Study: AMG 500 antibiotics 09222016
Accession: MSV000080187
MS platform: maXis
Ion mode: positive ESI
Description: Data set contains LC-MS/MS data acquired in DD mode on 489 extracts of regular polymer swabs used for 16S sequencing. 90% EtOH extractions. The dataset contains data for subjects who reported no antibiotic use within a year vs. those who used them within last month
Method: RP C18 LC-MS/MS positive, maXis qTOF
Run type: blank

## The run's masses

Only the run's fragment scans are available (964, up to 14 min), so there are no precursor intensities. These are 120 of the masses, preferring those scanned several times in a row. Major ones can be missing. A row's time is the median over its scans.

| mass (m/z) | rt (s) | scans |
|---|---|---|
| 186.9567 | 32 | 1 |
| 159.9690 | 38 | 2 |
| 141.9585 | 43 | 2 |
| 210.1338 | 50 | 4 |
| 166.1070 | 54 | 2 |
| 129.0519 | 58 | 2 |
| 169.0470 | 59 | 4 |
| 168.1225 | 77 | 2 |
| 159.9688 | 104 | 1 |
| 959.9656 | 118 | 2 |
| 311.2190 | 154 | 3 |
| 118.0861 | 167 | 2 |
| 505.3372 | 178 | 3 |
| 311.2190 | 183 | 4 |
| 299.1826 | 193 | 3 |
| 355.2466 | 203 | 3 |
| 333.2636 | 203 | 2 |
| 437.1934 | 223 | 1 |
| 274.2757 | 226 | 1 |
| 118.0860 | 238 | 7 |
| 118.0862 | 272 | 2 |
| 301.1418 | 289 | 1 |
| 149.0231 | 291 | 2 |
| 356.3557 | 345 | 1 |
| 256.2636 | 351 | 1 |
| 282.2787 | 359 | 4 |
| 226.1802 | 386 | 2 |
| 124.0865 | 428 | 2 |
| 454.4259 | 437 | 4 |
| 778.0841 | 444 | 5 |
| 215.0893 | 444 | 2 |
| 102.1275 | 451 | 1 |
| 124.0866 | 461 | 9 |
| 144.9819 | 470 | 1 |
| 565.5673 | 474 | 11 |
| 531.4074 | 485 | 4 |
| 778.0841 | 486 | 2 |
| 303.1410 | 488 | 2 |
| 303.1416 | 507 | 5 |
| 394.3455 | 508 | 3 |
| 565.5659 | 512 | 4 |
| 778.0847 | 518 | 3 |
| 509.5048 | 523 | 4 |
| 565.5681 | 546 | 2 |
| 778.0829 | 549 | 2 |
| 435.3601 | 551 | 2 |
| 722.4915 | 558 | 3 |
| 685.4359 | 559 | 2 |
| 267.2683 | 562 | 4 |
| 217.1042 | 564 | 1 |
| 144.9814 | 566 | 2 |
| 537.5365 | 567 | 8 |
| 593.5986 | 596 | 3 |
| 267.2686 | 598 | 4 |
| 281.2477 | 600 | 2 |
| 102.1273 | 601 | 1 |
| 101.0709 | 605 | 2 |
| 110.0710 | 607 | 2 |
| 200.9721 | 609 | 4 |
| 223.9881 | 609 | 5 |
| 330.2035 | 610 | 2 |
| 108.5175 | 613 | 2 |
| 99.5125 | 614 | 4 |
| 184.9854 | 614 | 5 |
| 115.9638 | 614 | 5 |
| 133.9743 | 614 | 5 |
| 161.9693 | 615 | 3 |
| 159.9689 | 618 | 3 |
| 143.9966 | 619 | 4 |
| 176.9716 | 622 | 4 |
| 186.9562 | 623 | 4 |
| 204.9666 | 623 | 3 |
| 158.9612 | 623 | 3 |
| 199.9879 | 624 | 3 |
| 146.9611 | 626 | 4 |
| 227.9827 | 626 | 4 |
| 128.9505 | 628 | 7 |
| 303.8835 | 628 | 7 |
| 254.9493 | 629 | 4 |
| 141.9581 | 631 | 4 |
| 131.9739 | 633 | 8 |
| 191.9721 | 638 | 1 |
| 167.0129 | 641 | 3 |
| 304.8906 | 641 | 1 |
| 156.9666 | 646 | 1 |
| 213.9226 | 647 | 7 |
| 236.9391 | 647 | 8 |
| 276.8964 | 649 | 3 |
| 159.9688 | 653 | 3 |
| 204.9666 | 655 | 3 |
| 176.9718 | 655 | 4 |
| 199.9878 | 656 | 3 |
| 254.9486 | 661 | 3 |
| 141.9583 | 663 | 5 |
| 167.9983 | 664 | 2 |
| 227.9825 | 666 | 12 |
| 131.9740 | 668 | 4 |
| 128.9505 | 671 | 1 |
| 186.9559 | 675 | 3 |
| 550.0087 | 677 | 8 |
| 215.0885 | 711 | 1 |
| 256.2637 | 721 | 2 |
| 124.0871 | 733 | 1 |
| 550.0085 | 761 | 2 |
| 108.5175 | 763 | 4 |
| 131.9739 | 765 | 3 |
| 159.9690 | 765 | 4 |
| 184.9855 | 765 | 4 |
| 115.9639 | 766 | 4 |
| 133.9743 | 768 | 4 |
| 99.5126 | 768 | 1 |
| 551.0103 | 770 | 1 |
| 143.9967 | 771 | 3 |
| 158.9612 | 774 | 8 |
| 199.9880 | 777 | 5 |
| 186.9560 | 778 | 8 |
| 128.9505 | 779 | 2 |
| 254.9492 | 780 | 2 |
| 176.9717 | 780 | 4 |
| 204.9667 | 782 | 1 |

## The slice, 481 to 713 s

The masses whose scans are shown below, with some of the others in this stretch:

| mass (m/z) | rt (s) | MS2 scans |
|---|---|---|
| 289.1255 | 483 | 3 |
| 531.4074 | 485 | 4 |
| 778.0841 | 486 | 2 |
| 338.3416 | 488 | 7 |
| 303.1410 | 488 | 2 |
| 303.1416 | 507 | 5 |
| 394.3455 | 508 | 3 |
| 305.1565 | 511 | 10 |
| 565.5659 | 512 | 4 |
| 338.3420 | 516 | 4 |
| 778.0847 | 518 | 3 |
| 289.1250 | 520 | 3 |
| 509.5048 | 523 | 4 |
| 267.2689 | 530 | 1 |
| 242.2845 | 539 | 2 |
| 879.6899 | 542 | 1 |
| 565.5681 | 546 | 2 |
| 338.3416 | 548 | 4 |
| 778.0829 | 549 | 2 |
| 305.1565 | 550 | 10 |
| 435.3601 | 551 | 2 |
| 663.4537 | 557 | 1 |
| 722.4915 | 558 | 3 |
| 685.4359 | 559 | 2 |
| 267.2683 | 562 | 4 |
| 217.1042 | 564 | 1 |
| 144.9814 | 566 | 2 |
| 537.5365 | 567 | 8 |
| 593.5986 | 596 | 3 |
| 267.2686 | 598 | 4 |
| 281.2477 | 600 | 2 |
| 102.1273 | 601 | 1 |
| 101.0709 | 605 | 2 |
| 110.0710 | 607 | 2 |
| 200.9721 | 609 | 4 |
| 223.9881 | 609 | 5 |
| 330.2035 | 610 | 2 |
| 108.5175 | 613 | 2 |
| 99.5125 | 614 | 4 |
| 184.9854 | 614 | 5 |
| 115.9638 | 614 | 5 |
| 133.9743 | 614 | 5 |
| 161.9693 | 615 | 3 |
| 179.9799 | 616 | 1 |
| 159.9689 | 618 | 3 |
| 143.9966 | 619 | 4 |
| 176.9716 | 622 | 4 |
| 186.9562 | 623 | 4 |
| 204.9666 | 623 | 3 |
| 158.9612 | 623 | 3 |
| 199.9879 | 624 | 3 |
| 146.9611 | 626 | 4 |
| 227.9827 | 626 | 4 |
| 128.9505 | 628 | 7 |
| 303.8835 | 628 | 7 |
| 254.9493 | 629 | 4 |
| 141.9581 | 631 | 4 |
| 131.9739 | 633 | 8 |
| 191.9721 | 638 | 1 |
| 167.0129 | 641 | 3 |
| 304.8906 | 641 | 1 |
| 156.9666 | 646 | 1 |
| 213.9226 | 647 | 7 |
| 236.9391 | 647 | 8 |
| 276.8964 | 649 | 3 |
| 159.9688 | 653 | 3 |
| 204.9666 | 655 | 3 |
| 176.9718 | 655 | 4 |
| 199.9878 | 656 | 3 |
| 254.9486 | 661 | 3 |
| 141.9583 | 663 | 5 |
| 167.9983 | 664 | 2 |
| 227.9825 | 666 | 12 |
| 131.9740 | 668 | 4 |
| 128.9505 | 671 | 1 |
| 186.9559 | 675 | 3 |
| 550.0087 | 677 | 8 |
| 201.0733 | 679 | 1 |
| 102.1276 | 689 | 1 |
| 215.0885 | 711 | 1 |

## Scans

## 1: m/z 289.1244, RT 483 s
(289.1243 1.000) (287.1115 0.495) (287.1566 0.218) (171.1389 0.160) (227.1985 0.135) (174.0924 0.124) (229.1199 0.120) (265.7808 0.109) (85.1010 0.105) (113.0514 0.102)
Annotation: No confident match or formula.

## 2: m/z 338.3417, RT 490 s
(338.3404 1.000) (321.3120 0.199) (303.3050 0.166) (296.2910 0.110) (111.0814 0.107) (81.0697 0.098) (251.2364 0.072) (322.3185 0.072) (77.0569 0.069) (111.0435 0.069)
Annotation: Best ion formula, uncertain: C22H44NO+.

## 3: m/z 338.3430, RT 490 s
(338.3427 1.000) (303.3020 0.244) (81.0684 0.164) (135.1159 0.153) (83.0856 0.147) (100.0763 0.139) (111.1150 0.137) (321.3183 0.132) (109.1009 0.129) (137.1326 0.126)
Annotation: Best ion formula, uncertain: C22H44NO+. This scan alone may not settle the call.

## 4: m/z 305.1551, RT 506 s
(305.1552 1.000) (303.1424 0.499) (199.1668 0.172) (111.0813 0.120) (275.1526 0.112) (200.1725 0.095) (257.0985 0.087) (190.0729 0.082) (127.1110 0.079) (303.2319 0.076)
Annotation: Unknown.

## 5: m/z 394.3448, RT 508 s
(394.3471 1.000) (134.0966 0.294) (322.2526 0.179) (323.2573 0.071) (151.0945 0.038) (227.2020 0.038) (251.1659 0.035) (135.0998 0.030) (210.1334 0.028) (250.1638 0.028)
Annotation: Tentatively DODPA, CC(C)(C)CC(C)(C)c1ccc(Nc2ccc(C(C)(C)CC(C)(C)C)cc2)cc1 or a related isomer (C28H43N, [M+H]+). This scan alone may not settle the call. (p = 0.60).
Assigned peaks: 134.0966 C9H12N+; 322.2526 C23H32N+ (loss of C5H12); 394.3471 precursor
Candidates for C28H43N [M+H]+, with the chance of each: DODPA, CC(C)(C)CC(C)(C)c1ccc(Nc2ccc(C(C)(C)CC(C)(C)C)cc2)cc1 (38%); other (62%)

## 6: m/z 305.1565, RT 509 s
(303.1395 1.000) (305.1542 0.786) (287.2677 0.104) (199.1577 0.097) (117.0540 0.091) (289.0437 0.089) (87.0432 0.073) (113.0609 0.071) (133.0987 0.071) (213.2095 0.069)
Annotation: Unknown.

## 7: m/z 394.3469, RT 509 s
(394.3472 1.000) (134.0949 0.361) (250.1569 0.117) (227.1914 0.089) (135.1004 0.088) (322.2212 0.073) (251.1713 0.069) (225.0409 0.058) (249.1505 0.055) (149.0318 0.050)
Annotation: The ion is C28H44N+. This scan alone may not settle the call.

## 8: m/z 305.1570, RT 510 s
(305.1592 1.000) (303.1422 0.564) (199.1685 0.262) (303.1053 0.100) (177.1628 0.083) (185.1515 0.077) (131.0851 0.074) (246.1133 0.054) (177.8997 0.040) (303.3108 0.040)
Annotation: Tentative formulas, best first: C18H25O2S+, score 0.62. If right, neutral C18H24O2S, [M+H]+. If C18H25O2S+: assigned product ions: 177.1628 C13H21+, 131.0851 C10H11+.

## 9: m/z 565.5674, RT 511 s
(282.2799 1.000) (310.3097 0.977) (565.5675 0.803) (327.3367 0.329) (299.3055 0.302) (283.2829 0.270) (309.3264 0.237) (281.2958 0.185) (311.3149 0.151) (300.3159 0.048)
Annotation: Likely N-[2-(hexadecanoylamino)ethyl]octadecanamide, CCCCCCCCCCCCCCCCCC(=O)NCCNC(=O)CCCCCCCCCCCCCCC or a close isomer (C36H72N2O2, [M+H]+). (p = 0.72).
Assigned peaks: 281.2958 C18H37N2+; 282.2799 C18H36NO+; 299.3055 C18H39N2O+; 309.3264 C20H41N2+; 310.3097 C20H40NO+; 327.3367 C20H43N2O+; 565.5675 precursor

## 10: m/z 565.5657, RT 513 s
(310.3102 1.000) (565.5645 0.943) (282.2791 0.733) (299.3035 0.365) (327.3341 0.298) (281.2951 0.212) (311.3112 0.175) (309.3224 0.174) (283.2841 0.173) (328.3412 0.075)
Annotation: Likely N-[2-(hexadecanoylamino)ethyl]octadecanamide, CCCCCCCCCCCCCCCCCC(=O)NCCNC(=O)CCCCCCCCCCCCCCC or a close isomer (C36H72N2O2, [M+H]+). (p = 0.74). Likely class: Fatty Acyls. This scan alone may not settle the call.
Assigned peaks: 281.2951 C18H37N2+; 282.2791 C18H36NO+; 310.3102 C20H40NO+; 565.5645 precursor

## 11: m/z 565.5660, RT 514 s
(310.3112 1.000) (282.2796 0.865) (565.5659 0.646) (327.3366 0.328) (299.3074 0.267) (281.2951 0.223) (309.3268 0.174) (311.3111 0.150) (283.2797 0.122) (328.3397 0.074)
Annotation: Likely N-[2-(hexadecanoylamino)ethyl]octadecanamide, CCCCCCCCCCCCCCCCCC(=O)NCCNC(=O)CCCCCCCCCCCCCCC or a close isomer (C36H72N2O2, [M+H]+). (p = 0.72).
Assigned peaks: 281.2951 C18H37N2+; 282.2796 C18H36NO+; 299.3074 C18H39N2O+; 309.3268 C20H41N2+; 310.3112 C20H40NO+; 327.3366 C20H43N2O+; 565.5659 precursor

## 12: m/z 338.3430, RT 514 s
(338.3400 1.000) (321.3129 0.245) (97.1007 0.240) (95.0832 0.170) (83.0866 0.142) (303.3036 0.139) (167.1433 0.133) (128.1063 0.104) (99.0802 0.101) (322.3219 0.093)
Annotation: Likely the lipid FA 22:1 amide (C22H43NO, [M+H]+).

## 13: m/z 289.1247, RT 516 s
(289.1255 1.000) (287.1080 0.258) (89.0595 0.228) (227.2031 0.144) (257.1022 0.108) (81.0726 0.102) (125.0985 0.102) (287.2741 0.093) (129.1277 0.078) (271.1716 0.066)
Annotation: No confident match or formula.

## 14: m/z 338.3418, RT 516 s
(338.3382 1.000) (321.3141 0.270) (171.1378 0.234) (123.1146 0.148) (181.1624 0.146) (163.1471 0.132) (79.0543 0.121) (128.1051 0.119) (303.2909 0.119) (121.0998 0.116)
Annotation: Mass differences fit NH3 to 321.3141.

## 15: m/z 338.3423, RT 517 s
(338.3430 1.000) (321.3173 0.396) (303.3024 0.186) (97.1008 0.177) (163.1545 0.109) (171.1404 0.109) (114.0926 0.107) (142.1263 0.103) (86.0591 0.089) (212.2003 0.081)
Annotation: The ion is C22H44NO+. This scan alone may not settle the call.

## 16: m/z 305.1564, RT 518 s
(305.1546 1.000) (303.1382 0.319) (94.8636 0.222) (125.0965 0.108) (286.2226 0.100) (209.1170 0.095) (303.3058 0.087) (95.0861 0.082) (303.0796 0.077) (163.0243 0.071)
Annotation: Unassigned.

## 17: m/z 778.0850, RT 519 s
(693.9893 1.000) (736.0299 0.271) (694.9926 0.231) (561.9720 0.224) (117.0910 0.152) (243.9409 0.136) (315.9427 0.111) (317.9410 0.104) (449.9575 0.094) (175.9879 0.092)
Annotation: Unassigned.

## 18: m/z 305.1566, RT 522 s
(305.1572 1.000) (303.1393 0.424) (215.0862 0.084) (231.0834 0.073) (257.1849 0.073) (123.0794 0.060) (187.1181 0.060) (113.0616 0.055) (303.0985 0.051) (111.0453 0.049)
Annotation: Tentative formulas, best first: C18H25O2S+, score 0.15.

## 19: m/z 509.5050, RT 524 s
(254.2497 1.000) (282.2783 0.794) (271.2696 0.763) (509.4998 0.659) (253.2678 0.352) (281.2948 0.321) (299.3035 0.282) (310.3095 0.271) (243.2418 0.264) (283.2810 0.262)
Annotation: The ion is C32H65N2O2+. This scan alone may not settle the call.

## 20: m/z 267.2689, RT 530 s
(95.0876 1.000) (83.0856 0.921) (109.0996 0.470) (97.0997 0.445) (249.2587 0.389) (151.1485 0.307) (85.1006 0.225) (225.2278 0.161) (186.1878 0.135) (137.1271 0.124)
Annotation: Best ion formula, uncertain: C18H35O+. The call may need more than this one scan.

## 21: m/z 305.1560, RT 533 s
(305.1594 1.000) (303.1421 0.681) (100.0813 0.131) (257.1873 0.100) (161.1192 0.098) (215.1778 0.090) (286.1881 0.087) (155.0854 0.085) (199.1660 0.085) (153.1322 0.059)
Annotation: Tentative formulas, best first: C18H25O2S+, score 0.11.

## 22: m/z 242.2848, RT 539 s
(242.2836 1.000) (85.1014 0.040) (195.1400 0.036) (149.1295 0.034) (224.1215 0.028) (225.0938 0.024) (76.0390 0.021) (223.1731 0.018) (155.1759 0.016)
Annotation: The ion is C16H36N+.

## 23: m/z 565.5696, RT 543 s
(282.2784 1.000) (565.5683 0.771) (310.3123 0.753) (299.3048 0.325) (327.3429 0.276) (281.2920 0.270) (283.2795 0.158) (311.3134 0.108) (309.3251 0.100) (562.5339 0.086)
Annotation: Best ion formula, uncertain: C36H73N2O2+. This scan alone may not settle the call.

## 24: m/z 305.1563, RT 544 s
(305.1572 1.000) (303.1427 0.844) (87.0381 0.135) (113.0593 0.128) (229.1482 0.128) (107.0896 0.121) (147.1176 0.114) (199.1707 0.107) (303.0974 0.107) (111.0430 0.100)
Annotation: Tentative formulas, best first: C18H25O2S+, score 0.13.

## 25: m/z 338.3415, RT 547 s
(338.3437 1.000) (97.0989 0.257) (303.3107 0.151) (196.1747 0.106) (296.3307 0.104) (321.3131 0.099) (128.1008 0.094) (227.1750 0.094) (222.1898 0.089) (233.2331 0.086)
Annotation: Best ion formula, uncertain: C22H44NO+.

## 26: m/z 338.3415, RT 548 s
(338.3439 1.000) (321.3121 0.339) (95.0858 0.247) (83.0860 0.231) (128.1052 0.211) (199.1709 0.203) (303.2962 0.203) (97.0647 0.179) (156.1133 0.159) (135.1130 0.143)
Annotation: The ion is C22H44NO+. This scan alone may not settle the call.

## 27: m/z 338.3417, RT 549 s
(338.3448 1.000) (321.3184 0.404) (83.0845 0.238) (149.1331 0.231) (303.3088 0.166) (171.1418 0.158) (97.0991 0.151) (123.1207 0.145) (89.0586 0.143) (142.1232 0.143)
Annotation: Unknown.

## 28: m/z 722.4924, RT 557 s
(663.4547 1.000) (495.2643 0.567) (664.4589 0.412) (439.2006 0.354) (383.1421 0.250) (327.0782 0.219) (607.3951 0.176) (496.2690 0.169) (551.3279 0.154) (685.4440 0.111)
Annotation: Best ion formula, uncertain: C44H69NO5P+. (p = 0.58).
Assigned peaks: 439.2006 C26H32O4P+; 495.2643 C30H40O4P+; 551.3279 C34H48O4P+ (loss of C10H21NO); 663.4547 C42H64O4P+ (loss of C2H5NO)

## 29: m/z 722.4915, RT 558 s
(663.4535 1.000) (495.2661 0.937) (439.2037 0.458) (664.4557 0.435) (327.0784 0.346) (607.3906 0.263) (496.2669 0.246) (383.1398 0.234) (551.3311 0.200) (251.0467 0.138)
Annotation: Best ion formula, uncertain: C44H69NO5P+. (p = 0.58).
Assigned peaks: 251.0467 C12H12O4P+; 383.1398 C22H24O4P+; 439.2037 C26H32O4P+; 495.2661 C30H40O4P+; 551.3311 C34H48O4P+ (loss of C10H21NO); 607.3906 C38H56O4P+ (loss of C6H13NO); 663.4535 C42H64O4P+ (loss of C2H5NO)

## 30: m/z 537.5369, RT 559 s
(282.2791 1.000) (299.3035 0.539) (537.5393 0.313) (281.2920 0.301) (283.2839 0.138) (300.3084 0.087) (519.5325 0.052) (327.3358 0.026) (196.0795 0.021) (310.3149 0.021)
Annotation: Tentatively N-[2-(hexadecanoylamino)ethyl]hexadecanamide, CCCCCCCCCCCCCCCC(=O)NCCNC(=O)CCCCCCCCCCCCCCC or a related isomer (C34H68N2O2, [M+H]+). (p = 0.63). Likely class: Fatty Acyls. This scan alone may not settle the call.
Assigned peaks: 282.2791 C18H36NO+; 299.3035 C18H39N2O+; 537.5393 precursor

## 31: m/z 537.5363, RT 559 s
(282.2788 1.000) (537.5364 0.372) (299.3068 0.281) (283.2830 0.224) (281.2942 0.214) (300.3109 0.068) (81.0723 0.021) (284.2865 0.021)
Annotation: Tentatively N-[2-(hexadecanoylamino)ethyl]hexadecanamide, CCCCCCCCCCCCCCCC(=O)NCCNC(=O)CCCCCCCCCCCCCCC or a related isomer (C34H68N2O2, [M+H]+). (p = 0.68). Likely class: Fatty Acyls.
Assigned peaks: 281.2942 C18H37N2+; 282.2788 C18H36NO+; 299.3068 C18H39N2O+; 537.5364 precursor

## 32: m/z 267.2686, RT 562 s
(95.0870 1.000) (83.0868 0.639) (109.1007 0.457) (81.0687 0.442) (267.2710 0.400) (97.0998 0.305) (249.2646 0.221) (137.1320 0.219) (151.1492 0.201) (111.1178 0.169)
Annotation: The ion is C18H35O+. This scan alone may not settle the call.

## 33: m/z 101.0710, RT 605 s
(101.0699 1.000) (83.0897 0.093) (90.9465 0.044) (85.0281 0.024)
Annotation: Best ion formula, uncertain: C4H9N2O+.

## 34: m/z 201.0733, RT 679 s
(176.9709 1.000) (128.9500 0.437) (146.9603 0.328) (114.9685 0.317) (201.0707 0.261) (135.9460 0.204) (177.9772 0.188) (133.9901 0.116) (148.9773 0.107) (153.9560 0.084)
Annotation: Reads as inorganic or metal-containing ion. (p = 0.80)

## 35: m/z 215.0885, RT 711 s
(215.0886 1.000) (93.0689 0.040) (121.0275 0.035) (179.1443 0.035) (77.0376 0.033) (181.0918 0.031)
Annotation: Best ion formula, uncertain: C14H15S+. This scan alone may not settle the call.

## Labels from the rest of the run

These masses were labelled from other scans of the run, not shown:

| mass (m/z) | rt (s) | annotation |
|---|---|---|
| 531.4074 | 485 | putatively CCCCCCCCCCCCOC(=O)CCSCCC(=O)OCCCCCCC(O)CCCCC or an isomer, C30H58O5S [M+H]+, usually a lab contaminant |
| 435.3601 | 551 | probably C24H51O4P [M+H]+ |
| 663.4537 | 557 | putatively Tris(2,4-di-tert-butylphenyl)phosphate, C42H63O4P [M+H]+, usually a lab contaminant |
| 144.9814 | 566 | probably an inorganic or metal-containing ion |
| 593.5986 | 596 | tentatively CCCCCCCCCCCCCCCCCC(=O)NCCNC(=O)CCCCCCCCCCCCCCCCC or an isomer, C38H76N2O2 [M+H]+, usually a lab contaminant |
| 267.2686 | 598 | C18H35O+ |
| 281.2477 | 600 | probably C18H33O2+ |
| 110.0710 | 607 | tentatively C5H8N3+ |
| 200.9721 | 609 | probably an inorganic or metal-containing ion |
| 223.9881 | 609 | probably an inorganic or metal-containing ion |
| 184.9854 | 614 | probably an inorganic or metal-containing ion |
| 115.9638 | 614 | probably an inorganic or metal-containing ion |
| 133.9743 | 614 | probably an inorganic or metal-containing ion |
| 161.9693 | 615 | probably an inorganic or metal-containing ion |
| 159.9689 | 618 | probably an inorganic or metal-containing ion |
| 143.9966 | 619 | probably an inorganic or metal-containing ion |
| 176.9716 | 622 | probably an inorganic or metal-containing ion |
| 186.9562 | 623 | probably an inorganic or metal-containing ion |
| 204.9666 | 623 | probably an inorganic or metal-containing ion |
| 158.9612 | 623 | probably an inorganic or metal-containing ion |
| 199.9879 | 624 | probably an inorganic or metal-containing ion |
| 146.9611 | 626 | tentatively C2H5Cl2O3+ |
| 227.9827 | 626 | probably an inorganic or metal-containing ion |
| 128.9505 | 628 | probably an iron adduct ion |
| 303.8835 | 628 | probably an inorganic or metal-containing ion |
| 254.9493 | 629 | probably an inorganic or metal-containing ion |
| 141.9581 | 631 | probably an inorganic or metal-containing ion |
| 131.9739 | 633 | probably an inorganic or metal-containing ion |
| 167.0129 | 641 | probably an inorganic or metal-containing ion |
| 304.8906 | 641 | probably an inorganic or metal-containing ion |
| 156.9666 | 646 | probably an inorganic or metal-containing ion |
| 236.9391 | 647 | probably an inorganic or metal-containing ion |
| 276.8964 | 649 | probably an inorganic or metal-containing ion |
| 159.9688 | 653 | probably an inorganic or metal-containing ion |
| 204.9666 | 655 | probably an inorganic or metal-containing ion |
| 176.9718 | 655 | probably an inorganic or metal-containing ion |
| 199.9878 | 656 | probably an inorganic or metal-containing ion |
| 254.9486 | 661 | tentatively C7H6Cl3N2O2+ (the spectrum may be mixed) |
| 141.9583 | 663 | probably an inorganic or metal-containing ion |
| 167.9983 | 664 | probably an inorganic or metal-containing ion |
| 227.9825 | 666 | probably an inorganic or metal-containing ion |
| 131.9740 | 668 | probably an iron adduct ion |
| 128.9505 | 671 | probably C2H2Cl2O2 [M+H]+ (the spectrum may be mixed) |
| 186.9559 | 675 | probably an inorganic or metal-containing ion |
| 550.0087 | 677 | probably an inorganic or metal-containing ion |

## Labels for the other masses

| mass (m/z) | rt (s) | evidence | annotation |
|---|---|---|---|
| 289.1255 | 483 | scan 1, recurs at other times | not assigned (perhaps background, or a peak's tail) |
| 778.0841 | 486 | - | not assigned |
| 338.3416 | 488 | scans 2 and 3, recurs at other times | tentatively C22H44NO+ (perhaps background, or a peak's tail) |
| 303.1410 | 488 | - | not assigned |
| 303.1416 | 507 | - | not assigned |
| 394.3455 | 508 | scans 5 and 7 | tentatively DODPA or an isomer, C28H43N [M+H]+, usually a lab contaminant |
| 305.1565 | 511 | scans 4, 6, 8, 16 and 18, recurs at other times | not assigned (perhaps background, or a peak's tail) |
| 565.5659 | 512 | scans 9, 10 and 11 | likely N-[2-(hexadecanoylamino)ethyl]octadecanamide or an isomer, C36H72N2O2 [M+H]+, usually a lab contaminant |
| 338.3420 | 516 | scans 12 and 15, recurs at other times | likely FA 22:1 amide, C22H43NO [M+H]+, usually a lab contaminant (perhaps background, or a peak's tail) |
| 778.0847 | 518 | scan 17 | not assigned |
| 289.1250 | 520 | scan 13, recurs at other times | not assigned (perhaps background, or a peak's tail) |
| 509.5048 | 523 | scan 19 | probably C32H65N2O2+ |
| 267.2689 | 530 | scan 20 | tentatively C18H35O+ |
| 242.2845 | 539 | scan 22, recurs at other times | probably C16H36N+ (perhaps background, or a peak's tail) |
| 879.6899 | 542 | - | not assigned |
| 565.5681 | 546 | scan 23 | tentatively C36H73N2O2+ |
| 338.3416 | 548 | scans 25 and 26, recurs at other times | tentatively C22H44NO+ (perhaps background, or a peak's tail) |
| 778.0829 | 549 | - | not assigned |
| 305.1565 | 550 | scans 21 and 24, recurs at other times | not assigned (perhaps background, or a peak's tail) |
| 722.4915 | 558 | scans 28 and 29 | tentatively C44H69NO5P+ |
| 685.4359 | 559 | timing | probably [M+Na]+ of the molecule that gives 663.4537 (putatively Tris(2,4-di-tert-butylphenyl)phosphate), usually a lab contaminant |
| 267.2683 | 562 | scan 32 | probably C18H35O+ |
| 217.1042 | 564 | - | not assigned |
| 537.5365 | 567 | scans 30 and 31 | tentatively N-[2-(hexadecanoylamino)ethyl]hexadecanamide or an isomer, C34H68N2O2 [M+H]+, usually a lab contaminant |
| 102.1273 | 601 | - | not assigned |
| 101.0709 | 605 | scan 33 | tentatively C4H9N2O+ |
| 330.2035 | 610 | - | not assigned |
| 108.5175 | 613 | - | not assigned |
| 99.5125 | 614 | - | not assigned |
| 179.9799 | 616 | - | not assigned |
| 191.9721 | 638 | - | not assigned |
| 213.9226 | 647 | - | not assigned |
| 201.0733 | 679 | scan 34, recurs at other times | probably an inorganic or metal-containing ion (perhaps background, or a peak's tail) |
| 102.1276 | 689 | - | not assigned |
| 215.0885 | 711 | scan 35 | tentatively C14H15S+ |

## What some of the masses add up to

- At 557 s, 2 masses probably come from one molecule, putatively Tris(2,4-di-tert-butylphenyl)phosphate (C42H63O4P), usually a lab contaminant: 663.4537 [M+H]+ and 685.4359 [M+Na]+.